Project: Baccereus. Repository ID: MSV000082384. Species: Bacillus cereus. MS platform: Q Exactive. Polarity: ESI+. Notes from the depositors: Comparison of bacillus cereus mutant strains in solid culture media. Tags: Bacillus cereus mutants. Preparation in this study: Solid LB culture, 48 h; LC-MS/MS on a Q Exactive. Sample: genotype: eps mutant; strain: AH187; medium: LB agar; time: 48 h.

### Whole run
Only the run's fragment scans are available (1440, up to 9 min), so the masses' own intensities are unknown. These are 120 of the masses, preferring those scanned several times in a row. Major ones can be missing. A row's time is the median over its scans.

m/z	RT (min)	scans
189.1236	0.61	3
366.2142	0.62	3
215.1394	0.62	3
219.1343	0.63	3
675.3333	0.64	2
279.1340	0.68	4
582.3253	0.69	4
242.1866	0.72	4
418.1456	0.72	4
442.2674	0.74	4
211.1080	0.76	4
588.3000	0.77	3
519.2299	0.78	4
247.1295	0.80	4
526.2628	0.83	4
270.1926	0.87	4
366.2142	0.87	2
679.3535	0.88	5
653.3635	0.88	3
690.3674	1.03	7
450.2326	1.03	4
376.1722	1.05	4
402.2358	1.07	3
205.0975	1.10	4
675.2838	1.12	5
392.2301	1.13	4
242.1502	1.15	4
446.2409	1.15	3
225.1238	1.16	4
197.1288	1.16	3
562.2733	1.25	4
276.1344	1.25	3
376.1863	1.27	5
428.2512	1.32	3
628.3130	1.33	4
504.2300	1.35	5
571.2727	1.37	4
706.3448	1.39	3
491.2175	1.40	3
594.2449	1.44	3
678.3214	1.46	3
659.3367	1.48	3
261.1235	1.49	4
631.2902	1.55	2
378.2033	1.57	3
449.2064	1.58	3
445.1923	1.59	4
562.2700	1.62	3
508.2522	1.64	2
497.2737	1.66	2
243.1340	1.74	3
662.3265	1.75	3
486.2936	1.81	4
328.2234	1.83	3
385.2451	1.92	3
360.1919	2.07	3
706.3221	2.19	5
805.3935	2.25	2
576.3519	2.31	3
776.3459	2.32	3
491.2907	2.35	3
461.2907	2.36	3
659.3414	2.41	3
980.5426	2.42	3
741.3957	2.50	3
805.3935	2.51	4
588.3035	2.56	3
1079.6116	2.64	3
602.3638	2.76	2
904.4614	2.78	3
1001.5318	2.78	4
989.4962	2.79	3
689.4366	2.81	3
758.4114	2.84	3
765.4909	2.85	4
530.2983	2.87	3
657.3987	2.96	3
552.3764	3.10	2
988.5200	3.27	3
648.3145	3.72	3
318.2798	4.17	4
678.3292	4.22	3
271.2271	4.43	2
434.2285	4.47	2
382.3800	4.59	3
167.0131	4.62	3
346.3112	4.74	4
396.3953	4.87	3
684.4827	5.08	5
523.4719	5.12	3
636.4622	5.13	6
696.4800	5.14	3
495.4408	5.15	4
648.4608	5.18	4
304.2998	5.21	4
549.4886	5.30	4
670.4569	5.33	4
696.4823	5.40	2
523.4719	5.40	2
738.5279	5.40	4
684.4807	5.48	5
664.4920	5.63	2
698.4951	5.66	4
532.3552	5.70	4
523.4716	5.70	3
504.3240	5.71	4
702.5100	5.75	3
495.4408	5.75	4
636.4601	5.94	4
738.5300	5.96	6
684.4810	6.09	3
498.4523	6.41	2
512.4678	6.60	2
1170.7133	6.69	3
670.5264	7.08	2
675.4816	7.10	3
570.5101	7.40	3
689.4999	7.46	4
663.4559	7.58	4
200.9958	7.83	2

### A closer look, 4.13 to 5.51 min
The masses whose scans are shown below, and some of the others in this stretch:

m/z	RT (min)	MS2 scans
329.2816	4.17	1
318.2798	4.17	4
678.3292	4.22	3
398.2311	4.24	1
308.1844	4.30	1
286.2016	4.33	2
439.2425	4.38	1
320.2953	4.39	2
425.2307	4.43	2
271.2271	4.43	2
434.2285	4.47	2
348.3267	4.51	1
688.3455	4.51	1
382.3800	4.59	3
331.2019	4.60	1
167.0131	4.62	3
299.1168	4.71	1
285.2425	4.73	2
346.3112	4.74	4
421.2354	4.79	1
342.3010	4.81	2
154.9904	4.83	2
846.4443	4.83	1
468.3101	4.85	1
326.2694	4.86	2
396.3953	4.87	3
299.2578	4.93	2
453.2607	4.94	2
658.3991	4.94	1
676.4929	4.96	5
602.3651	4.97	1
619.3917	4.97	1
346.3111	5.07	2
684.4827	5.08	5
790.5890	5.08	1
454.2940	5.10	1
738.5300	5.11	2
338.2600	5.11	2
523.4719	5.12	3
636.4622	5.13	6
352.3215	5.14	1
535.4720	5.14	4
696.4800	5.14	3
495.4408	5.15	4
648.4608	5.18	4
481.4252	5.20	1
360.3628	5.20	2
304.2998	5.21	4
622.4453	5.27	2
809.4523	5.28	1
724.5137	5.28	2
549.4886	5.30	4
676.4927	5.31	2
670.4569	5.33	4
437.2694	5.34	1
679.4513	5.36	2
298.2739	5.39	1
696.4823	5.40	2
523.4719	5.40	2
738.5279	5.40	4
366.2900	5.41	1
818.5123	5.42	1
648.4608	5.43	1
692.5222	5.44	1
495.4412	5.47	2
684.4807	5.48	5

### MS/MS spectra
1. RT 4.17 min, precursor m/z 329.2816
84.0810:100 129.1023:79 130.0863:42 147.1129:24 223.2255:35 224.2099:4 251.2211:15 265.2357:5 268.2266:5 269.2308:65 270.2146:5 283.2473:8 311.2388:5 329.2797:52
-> [M+H]+ of C18H36N2O3; a weak lead is Lys-C12:0, CCCCCCCCCCCC(=O)NC(CCCCN)C(=O)O or something close to it. (p = 0.53).
Fragment ions:
  84.0810 = C5H10N+
  129.1023 = C6H13N2O+
  130.0863 = C6H12NO2+
  147.1129 = C6H15N2O2+
  268.2266 = C16H30NO2+ (loss of C2H7NO)
  329.2797 = C18H37N2O3+ precursor

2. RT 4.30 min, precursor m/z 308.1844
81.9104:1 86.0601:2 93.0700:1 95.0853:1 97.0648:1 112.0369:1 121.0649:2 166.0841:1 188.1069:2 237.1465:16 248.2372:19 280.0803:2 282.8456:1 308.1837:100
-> Composition C15H27NNaO4+; not identified further. Another ion of the same compound would help confirm this.

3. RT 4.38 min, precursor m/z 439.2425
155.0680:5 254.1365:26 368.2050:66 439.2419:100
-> Ion C20H36N2NaO7+, likely [M+Na]+ of C20H36N2O7; structure open. (p = 0.87).
Fragment ions:
  155.0680 = C6H12NaO3+
  254.1365 = C11H21NNaO4+
  368.2050 = C17H31NNaO6+ (loss of C3H5NO)
  439.2419 = C20H36N2NaO7+ precursor

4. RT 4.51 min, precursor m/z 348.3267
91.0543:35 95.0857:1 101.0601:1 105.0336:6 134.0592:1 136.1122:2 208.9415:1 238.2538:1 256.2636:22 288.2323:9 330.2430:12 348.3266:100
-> Ion C23H42NO+, likely [M]+ of C23H42NO; structure open. (p = 0.86). Class: Benzene and substituted derivatives.
Possible structures for C23H42NO [M]+ (probability):
  CCCCCCCCCCCCC(O)C[N+](C)(C)Cc1ccccc1 (in silico) 0.16
  something else 0.84
Fragment ions:
  91.0543 = C7H7+
  105.0336 = C7H5O+
  136.1122 = C9H14N+
  256.2636 = C16H34NO+ (loss of C7H8)
  348.3266 = C23H42NO+ precursor

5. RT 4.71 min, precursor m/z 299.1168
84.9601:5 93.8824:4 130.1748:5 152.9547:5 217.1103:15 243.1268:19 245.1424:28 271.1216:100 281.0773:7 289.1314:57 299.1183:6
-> Reads as calcium adduct ion (CaC13H23O5+). (p = 0.68)

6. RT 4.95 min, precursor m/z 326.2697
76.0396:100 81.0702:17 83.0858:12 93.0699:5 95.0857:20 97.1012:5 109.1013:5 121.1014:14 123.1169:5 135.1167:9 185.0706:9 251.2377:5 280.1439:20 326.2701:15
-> Likely the lipid FA 17:1 amide of glycine (C19H35NO3, [M+H]+). (p = 0.73).
Fragment ions:
  76.0396 = C2H6NO2+
  81.0702 = C6H9+
  83.0858 = C6H11+
  93.0699 = C7H9+
  95.0857 = C7H11+
  97.1012 = C7H13+
  109.1013 = C8H13+
  121.1014 = C9H13+
  123.1169 = C9H15+
  135.1167 = C10H15+
  251.2377 = C17H31O+ (loss of C2H5NO2)
  326.2701 = C19H36NO3+ precursor

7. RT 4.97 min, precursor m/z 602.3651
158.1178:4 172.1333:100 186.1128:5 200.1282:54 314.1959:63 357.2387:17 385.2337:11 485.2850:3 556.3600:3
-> Best ion formula, uncertain: C29H52N3O10+. (p = 0.50).
Fragment ions:
  172.1333 = C9H18NO2+
  186.1128 = C9H16NO3+
  200.1282 = C10H18NO3+
  314.1959 = C16H28NO5+
  357.2387 = C18H33N2O5+
  385.2337 = C19H33N2O6+

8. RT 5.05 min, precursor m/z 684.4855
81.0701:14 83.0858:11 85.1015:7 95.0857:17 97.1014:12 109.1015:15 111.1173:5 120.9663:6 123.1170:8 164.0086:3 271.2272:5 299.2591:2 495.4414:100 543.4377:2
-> Ion C34H71NO10P+, likely [M+NH4]+ of C34H67O10P; structure open. (p = 0.74).
Fragment ions:
  81.0701 = C6H9+
  83.0858 = C6H11+
  85.1015 = C6H13+
  95.0857 = C7H11+
  97.1014 = C7H13+
  109.1015 = C8H13+
  111.1173 = C8H15+
  123.1170 = C9H15+
  271.2272 = C16H31O3+
  495.4414 = C31H59O4+

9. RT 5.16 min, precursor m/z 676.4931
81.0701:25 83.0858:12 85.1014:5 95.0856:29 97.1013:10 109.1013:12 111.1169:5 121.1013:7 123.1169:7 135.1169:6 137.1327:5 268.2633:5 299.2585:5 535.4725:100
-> Fragments are those of a phosphatidylethanolamine. Mass fits PE 31:1, C36H70NO8P, as [M+H]+. Sum composition; the individual chains are not resolved.
Fragment ions:
  81.0701 = C6H9+
  83.0858 = C6H11+
  85.1014 = C6H13+
  95.0856 = C7H11+
  97.1013 = C7H13+
  109.1013 = C8H13+
  111.1169 = C8H15+
  121.1013 = C9H13+
  123.1169 = C9H15+
  135.1169 = C10H15+
  137.1327 = C10H17+
  268.2633 = C17H34NO+
  299.2585 = C18H35O3+
  535.4725 = C34H63O4+

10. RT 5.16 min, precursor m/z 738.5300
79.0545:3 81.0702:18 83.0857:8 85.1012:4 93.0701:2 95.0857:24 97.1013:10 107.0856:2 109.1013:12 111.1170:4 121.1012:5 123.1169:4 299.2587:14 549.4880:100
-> PG 32:1, C38H73O10P, [M+NH4]+; phosphatidylglycerol (or its isomer BMP) by its class-specific fragments.
Fragment ions:
  81.0702 = C6H9+
  83.0857 = C6H11+
  85.1012 = C6H13+
  95.0857 = C7H11+
  97.1013 = C7H13+
  109.1013 = C8H13+
  111.1170 = C8H15+
  121.1012 = C9H13+
  123.1169 = C9H15+
  299.2587 = C18H35O3+
  549.4880 = C35H65O4+

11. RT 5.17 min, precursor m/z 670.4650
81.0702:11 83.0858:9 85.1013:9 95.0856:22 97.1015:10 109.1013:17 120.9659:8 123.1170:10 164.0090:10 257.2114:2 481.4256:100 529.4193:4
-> Level 4: C35H64N3O9+.
Fragment ions:
  81.0702 = C6H9+
  83.0858 = C6H11+
  85.1013 = C6H13+
  95.0856 = C7H11+
  97.1015 = C7H13+
  109.1013 = C8H13+
  123.1170 = C9H15+
  481.4256 = C30H57O4+

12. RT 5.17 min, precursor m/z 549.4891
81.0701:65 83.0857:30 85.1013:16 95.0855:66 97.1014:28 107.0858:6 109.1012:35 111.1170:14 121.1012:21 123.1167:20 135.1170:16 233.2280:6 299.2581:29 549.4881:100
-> Composition C35H65O4+; not identified further. (p = 1.00). Class: Glycerolipids.
Fragment ions:
  81.0701 = C6H9+
  83.0857 = C6H11+
  85.1013 = C6H13+
  95.0855 = C7H11+
  97.1014 = C7H13+
  107.0858 = C8H11+
  109.1012 = C8H13+
  111.1170 = C8H15+
  121.1012 = C9H13+
  123.1167 = C9H15+
  135.1170 = C10H15+
  299.2581 = C18H35O3+
  549.4881 = C35H65O4+ precursor

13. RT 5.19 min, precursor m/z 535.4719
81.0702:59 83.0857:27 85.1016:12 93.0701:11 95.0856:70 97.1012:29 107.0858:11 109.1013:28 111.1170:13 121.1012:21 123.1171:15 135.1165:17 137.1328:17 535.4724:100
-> Best ion formula, uncertain: C34H63O4+.
Fragment ions:
  81.0702 = C6H9+
  83.0857 = C6H11+
  85.1016 = C6H13+
  93.0701 = C7H9+
  95.0856 = C7H11+
  97.1012 = C7H13+
  107.0858 = C8H11+
  109.1013 = C8H13+
  111.1170 = C8H15+
  121.1012 = C9H13+
  123.1171 = C9H15+
  135.1165 = C10H15+
  137.1328 = C10H17+
  535.4724 = C34H63O4+ precursor

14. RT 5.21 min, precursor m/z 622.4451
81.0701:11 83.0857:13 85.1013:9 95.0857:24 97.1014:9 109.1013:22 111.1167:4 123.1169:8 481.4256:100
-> Level 3: PE 27:0 | C32H64NO8P | [M+H]+.
Fragment ions:
  81.0701 = C6H9+
  83.0857 = C6H11+
  85.1013 = C6H13+
  95.0857 = C7H11+
  97.1014 = C7H13+
  109.1013 = C8H13+
  123.1169 = C9H15+
  481.4256 = C30H57O4+

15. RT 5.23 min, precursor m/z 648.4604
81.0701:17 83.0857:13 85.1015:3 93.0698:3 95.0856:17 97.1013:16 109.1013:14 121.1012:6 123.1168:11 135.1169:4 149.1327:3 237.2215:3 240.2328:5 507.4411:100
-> [M+H]+ of PE 29:1, C34H66NO8P (rule-based lipid annotation).
Fragment ions:
  81.0701 = C6H9+
  83.0857 = C6H11+
  95.0856 = C7H11+
  97.1013 = C7H13+
  109.1013 = C8H13+
  121.1012 = C9H13+
  123.1168 = C9H15+
  135.1169 = C10H15+
  240.2328 = C15H30NO+
  507.4411 = C32H59O4+

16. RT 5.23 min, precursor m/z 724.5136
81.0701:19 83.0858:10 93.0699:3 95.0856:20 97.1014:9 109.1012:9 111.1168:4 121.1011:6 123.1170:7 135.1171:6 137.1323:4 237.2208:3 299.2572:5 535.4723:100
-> phosphatidylglycerol (or its isomer BMP); PG 31:1; C37H71O10P; [M+NH4]+. Only the total of carbons and double bonds is known.
Fragment ions:
  81.0701 = C6H9+
  83.0858 = C6H11+
  95.0856 = C7H11+
  97.1014 = C7H13+
  109.1012 = C8H13+
  121.1011 = C9H13+
  123.1170 = C9H15+
  135.1171 = C10H15+
  137.1323 = C10H17+
  299.2572 = C18H35O3+
  535.4723 = C34H63O4+

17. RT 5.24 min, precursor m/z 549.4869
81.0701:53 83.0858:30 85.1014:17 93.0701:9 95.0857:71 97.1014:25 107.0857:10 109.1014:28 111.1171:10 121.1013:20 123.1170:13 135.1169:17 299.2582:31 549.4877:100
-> Ion C35H65O4+, likely [M+H-H2O]+ of C35H66O5; structure open. (p = 0.91).
Fragment ions:
  81.0701 = C6H9+
  83.0858 = C6H11+
  85.1014 = C6H13+
  93.0701 = C7H9+
  95.0857 = C7H11+
  97.1014 = C7H13+
  107.0857 = C8H11+
  109.1014 = C8H13+
  111.1171 = C8H15+
  121.1013 = C9H13+
  123.1170 = C9H15+
  135.1169 = C10H15+
  299.2582 = C18H35O3+
  549.4877 = C35H65O4+ precursor

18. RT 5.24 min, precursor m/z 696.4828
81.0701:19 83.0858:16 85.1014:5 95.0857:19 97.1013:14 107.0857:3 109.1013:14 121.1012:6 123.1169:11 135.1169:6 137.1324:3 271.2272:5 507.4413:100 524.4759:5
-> Lipid: PG 29:1 (C35H67O10P, [M+NH4]+).
Fragment ions:
  81.0701 = C6H9+
  83.0858 = C6H11+
  85.1014 = C6H13+
  95.0857 = C7H11+
  97.1013 = C7H13+
  109.1013 = C8H13+
  121.1012 = C9H13+
  123.1169 = C9H15+
  135.1169 = C10H15+
  271.2272 = C16H31O3+
  507.4413 = C32H59O4+

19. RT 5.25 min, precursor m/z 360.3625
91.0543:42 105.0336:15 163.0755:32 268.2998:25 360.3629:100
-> [M]+ of C25H46N: Cetalkonium, CCCCCCCCCCCCCCCC[N+](C)(C)Cc1ccccc1, or an isomer much like it. (p = 0.95).
Fragment ions:
  91.0543 = C7H7+
  268.2998 = C18H38N+ (loss of C7H8)
  360.3629 = C25H46N+ precursor

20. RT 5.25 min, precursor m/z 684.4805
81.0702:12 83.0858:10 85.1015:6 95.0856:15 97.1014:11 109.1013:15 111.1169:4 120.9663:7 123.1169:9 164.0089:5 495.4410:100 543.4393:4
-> Fragments are those of a phosphatidylglycerol (or its isomer BMP). Mass fits PG 28:0, C34H67O10P, as [M+NH4]+.
Fragment ions:
  81.0702 = C6H9+
  83.0858 = C6H11+
  85.1015 = C6H13+
  95.0856 = C7H11+
  97.1014 = C7H13+
  109.1013 = C8H13+
  123.1169 = C9H15+
  495.4410 = C31H59O4+

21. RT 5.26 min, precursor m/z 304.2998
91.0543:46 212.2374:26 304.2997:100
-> Composition C21H38N+; not identified further. (p = 1.00).
Fragment ions:
  91.0543 = C7H7+
  212.2374 = C14H30N+ (loss of C7H8)
  304.2997 = C21H38N+ precursor

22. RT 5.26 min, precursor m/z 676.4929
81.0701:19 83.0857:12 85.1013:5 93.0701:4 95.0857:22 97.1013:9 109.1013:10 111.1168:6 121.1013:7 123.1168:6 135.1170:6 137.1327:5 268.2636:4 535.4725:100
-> Level 3: PE 31:1 | C36H70NO8P | [M+H]+.
Fragment ions:
  81.0701 = C6H9+
  83.0857 = C6H11+
  85.1013 = C6H13+
  95.0857 = C7H11+
  97.1013 = C7H13+
  109.1013 = C8H13+
  111.1168 = C8H15+
  121.1013 = C9H13+
  123.1168 = C9H15+
  135.1170 = C10H15+
  137.1327 = C10H17+
  268.2636 = C17H34NO+
  535.4725 = C34H63O4+

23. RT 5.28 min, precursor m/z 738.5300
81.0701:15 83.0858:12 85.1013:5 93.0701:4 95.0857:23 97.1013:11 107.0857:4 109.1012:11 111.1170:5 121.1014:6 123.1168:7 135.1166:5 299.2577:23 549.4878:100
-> phosphatidylglycerol (or its isomer BMP); PG 32:1; C38H73O10P; [M+NH4]+. Only the total of carbons and double bonds is known.
Fragment ions:
  81.0701 = C6H9+
  83.0858 = C6H11+
  85.1013 = C6H13+
  93.0701 = C7H9+
  95.0857 = C7H11+
  97.1013 = C7H13+
  107.0857 = C8H11+
  109.1012 = C8H13+
  111.1170 = C8H15+
  121.1014 = C9H13+
  123.1168 = C9H15+
  135.1166 = C10H15+
  299.2577 = C18H35O3+
  549.4878 = C35H65O4+

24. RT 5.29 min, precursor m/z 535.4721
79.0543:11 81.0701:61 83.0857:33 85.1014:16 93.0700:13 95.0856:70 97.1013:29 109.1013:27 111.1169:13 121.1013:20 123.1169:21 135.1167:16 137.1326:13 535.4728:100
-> Composition C34H63O4+; not identified further. (p = 0.99). Class: Glycerolipids.
Fragment ions:
  79.0543 = C6H7+
  81.0701 = C6H9+
  83.0857 = C6H11+
  85.1014 = C6H13+
  93.0700 = C7H9+
  95.0856 = C7H11+
  97.1013 = C7H13+
  109.1013 = C8H13+
  111.1169 = C8H15+
  121.1013 = C9H13+
  123.1169 = C9H15+
  135.1167 = C10H15+
  137.1326 = C10H17+
  535.4728 = C34H63O4+ precursor

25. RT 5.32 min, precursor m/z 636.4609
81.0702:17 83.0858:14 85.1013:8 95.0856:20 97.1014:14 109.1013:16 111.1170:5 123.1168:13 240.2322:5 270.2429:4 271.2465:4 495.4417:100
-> Lipid: PE 28:0 (C33H66NO8P, [M+H]+).
Fragment ions:
  81.0702 = C6H9+
  83.0858 = C6H11+
  85.1013 = C6H13+
  95.0856 = C7H11+
  97.1014 = C7H13+
  109.1013 = C8H13+
  111.1170 = C8H15+
  123.1168 = C9H15+
  240.2322 = C15H30NO+
  270.2429 = C16H32NO2+
  495.4417 = C31H59O4+

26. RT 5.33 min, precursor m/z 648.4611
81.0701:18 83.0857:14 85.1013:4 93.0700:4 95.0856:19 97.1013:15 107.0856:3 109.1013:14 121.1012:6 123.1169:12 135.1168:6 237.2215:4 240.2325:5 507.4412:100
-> Fragments are those of a phosphatidylethanolamine. Mass fits PE 29:1, C34H66NO8P, as [M+H]+. Sum composition; the individual chains are not resolved.
Fragment ions:
  81.0701 = C6H9+
  83.0857 = C6H11+
  85.1013 = C6H13+
  95.0856 = C7H11+
  97.1013 = C7H13+
  109.1013 = C8H13+
  121.1012 = C9H13+
  123.1169 = C9H15+
  135.1168 = C10H15+
  240.2325 = C15H30NO+
  507.4412 = C32H59O4+

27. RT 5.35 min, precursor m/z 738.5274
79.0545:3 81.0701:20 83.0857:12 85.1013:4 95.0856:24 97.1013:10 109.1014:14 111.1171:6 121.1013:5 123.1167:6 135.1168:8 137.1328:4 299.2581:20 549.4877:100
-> phosphatidylglycerol (or its isomer BMP); PG 32:1; C38H73O10P; [M+NH4]+.
Fragment ions:
  81.0701 = C6H9+
  83.0857 = C6H11+
  85.1013 = C6H13+
  95.0856 = C7H11+
  97.1013 = C7H13+
  109.1014 = C8H13+
  111.1171 = C8H15+
  121.1013 = C9H13+
  123.1167 = C9H15+
  135.1168 = C10H15+
  299.2581 = C18H35O3+
  549.4877 = C35H65O4+

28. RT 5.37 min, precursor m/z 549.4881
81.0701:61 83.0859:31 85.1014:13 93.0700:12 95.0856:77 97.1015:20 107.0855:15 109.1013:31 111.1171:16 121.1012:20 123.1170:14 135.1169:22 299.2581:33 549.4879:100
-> Composition C35H65O4+; not identified further. (p = 1.00).
Fragment ions:
  81.0701 = C6H9+
  83.0859 = C6H11+
  85.1014 = C6H13+
  93.0700 = C7H9+
  95.0856 = C7H11+
  97.1015 = C7H13+
  107.0855 = C8H11+
  109.1013 = C8H13+
  111.1171 = C8H15+
  121.1012 = C9H13+
  123.1170 = C9H15+
  135.1169 = C10H15+
  299.2581 = C18H35O3+
  549.4879 = C35H65O4+ precursor

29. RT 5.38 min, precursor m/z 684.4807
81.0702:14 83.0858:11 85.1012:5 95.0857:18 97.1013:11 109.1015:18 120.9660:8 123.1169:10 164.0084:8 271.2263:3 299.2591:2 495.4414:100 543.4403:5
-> Level 3: PG 28:0 | C34H67O10P | [M+NH4]+.
Fragment ions:
  81.0702 = C6H9+
  83.0858 = C6H11+
  85.1012 = C6H13+
  95.0857 = C7H11+
  97.1013 = C7H13+
  109.1015 = C8H13+
  123.1169 = C9H15+
  495.4414 = C31H59O4+

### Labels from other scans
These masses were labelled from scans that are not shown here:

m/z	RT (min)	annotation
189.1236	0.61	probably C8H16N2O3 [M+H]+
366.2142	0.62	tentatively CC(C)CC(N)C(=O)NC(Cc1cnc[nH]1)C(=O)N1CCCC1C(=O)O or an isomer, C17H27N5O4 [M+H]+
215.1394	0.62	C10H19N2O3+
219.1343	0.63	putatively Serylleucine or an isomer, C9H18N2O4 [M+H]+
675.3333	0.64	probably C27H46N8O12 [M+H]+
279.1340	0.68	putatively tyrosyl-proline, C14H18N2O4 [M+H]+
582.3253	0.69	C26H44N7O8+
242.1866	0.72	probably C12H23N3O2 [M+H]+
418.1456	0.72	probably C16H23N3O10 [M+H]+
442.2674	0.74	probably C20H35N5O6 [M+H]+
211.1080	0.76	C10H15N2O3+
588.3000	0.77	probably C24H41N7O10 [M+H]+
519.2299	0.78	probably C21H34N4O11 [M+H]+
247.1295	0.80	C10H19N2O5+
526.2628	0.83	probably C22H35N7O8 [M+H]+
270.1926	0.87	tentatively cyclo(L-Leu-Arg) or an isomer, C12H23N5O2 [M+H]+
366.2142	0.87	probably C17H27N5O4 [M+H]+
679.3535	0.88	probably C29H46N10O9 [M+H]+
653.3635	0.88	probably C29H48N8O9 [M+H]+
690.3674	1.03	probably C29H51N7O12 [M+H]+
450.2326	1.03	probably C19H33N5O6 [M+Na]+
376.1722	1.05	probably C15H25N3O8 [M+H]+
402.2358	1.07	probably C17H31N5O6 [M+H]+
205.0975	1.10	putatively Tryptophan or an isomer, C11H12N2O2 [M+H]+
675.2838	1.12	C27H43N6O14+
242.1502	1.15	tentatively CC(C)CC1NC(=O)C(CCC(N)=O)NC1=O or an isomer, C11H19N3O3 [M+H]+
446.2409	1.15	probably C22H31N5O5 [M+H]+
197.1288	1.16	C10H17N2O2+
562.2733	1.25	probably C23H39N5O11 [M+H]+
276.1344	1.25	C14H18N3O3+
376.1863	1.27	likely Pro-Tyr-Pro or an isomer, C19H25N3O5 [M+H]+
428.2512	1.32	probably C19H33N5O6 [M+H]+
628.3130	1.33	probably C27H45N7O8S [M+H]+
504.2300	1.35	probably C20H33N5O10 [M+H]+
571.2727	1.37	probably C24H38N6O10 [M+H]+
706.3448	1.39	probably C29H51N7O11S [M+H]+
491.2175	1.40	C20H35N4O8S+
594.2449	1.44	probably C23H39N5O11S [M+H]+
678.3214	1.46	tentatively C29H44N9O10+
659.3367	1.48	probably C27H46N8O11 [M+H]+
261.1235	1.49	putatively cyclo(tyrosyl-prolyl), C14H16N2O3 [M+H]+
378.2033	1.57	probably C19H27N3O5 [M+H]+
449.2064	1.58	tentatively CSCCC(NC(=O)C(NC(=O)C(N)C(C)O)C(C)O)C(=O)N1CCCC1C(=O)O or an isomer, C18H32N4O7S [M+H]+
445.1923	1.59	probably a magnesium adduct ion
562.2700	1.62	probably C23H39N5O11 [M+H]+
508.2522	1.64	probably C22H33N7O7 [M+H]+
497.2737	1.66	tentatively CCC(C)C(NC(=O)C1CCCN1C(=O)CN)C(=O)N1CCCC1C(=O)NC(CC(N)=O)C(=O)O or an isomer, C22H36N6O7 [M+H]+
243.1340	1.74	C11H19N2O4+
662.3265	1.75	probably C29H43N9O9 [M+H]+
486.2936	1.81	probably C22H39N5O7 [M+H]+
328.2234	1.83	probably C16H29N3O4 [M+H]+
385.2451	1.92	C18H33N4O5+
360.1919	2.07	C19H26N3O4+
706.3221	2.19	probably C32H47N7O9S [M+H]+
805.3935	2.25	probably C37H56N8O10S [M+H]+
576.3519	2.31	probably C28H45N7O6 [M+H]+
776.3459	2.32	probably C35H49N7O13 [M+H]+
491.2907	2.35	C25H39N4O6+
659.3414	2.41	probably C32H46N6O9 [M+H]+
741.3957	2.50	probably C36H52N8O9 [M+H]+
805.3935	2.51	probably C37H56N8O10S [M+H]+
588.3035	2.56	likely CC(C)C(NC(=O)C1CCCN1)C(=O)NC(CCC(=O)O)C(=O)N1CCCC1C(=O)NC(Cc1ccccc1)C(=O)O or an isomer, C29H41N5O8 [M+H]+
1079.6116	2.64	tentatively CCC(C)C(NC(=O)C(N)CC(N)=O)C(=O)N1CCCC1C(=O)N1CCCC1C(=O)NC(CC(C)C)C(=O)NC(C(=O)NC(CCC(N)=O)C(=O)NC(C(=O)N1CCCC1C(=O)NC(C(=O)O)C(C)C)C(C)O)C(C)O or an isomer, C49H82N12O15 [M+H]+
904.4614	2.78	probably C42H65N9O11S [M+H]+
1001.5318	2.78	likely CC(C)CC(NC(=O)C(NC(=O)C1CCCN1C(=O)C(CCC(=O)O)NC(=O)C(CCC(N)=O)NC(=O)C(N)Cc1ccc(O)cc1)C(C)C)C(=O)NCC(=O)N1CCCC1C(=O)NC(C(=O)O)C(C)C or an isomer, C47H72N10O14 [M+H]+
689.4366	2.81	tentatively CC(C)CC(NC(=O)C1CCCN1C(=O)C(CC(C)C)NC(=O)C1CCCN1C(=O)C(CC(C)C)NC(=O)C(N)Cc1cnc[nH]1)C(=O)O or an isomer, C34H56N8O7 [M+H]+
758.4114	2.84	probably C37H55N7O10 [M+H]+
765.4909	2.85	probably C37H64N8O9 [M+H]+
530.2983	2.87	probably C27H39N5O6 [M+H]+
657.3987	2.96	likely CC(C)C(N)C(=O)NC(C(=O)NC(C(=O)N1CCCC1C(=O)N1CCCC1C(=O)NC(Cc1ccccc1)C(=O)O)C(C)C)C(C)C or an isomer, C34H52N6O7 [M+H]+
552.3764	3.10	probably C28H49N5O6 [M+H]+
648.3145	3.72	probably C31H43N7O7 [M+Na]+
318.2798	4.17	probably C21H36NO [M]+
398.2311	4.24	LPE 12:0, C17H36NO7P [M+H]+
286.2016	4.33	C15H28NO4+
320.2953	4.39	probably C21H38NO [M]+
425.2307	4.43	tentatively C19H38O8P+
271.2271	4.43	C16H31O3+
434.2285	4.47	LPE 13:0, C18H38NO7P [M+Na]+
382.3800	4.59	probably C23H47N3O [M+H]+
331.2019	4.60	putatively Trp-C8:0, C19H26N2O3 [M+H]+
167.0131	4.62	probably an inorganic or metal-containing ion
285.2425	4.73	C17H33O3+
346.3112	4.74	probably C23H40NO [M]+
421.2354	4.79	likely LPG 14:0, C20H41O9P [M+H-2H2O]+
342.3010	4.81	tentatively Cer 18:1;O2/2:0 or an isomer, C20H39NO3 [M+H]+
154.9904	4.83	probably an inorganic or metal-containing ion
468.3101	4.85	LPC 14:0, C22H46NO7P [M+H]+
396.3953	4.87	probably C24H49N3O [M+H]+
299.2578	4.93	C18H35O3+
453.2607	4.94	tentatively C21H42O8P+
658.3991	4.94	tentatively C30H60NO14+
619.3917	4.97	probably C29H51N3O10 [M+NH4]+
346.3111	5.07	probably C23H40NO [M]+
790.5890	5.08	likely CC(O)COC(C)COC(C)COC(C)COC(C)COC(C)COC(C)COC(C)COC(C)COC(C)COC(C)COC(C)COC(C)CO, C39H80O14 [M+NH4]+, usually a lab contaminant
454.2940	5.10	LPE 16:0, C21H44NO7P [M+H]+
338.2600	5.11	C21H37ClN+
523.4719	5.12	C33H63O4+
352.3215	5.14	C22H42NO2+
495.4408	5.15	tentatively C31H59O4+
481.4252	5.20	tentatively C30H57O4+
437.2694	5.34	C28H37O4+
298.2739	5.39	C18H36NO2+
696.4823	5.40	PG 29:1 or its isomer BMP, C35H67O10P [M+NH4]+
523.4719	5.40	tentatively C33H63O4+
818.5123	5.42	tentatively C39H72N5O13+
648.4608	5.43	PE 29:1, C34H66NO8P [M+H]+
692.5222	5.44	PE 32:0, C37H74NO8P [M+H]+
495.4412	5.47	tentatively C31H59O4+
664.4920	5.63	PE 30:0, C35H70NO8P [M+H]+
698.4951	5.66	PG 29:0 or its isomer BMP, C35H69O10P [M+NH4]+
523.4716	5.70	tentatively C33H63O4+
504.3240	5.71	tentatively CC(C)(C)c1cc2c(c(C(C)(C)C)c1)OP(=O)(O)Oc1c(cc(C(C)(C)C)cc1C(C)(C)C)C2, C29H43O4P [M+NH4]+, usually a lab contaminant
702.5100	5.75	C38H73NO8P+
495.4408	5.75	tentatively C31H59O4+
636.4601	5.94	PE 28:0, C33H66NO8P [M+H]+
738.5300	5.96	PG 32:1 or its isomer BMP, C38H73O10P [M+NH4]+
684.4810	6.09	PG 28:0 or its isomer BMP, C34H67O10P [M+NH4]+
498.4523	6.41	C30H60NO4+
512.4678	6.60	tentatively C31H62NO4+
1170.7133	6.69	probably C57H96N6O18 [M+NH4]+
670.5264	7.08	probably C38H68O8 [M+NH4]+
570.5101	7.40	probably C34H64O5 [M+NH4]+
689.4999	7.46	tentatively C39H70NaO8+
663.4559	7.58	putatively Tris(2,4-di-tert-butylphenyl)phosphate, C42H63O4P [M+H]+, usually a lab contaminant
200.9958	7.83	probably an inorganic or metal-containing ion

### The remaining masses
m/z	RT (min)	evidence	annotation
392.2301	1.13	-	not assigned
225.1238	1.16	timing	probably [M+H-NH3]+ of the molecule that gives 242.1502 (tentatively CC(C)CC1NC(=O)C(CCC(N)=O)NC1=O or an isomer)
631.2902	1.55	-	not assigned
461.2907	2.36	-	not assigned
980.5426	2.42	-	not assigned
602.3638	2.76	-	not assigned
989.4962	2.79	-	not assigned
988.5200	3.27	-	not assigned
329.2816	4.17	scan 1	tentatively Lys-C12:0 or an isomer, C18H36N2O3 [M+H]+
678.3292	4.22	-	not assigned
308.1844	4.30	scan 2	probably C15H27NNaO4+
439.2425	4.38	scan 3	probably C20H36N2O7 [M+Na]+
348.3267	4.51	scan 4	probably C23H42NO [M]+
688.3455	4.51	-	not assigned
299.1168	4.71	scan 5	probably a calcium adduct ion
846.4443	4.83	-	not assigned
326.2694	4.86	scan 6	likely FA 17:1 amide of glycine, C19H35NO3 [M+H]+
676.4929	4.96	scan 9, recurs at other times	PE 31:1, C36H70NO8P [M+H]+ (perhaps background, or a peak's tail)
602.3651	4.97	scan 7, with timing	probably [M+H]+ of the molecule that gives 619.3917 (C29H51N3O10)
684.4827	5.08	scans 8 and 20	PG 28:0 or its isomer BMP, C34H67O10P [M+NH4]+
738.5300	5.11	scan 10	PG 32:1 or its isomer BMP, C38H73O10P [M+NH4]+
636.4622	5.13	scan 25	PE 28:0, C33H66NO8P [M+H]+
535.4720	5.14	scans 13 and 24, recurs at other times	tentatively C34H63O4+ (perhaps background, or a peak's tail)
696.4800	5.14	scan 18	PG 29:1 or its isomer BMP, C35H67O10P [M+NH4]+
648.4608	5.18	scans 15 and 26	PE 29:1, C34H66NO8P [M+H]+
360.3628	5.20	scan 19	Cetalkonium or an isomer, C25H46N [M]+, usually a lab contaminant
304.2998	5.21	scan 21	C21H38N+
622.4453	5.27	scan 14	PE 27:0, C32H64NO8P [M+H]+
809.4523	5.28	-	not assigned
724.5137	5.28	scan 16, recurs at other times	PG 31:1 or its isomer BMP, C37H71O10P [M+NH4]+ (perhaps background, or a peak's tail)
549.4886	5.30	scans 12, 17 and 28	probably C35H66O5 [M+H-H2O]+
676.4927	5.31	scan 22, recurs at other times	PE 31:1, C36H70NO8P [M+H]+ (perhaps background, or a peak's tail)
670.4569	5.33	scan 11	C35H64N3O9+
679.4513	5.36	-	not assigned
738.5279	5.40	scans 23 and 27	PG 32:1 or its isomer BMP, C38H73O10P [M+NH4]+
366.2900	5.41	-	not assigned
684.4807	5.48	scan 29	PG 28:0 or its isomer BMP, C34H67O10P [M+NH4]+
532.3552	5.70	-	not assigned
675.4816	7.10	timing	probably [M+Na]+ of the molecule that gives 670.5264 (C38H68O8)

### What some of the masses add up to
- At 1.15 min, 2 masses probably come from one molecule, tentatively CC(C)CC1NC(=O)C(CCC(N)=O)NC1=O or an isomer (C11H19N3O3): 242.1502 [M+H]+ and 225.1238 [M+H-NH3]+.
- At 4.97 min, 2 masses probably come from one molecule, C29H51N3O10: 619.3917 [M+NH4]+ and 602.3651 [M+H]+.
- At 7.08 min, 2 masses probably come from one molecule, C38H68O8: 670.5264 [M+NH4]+ and 675.4816 [M+Na]+.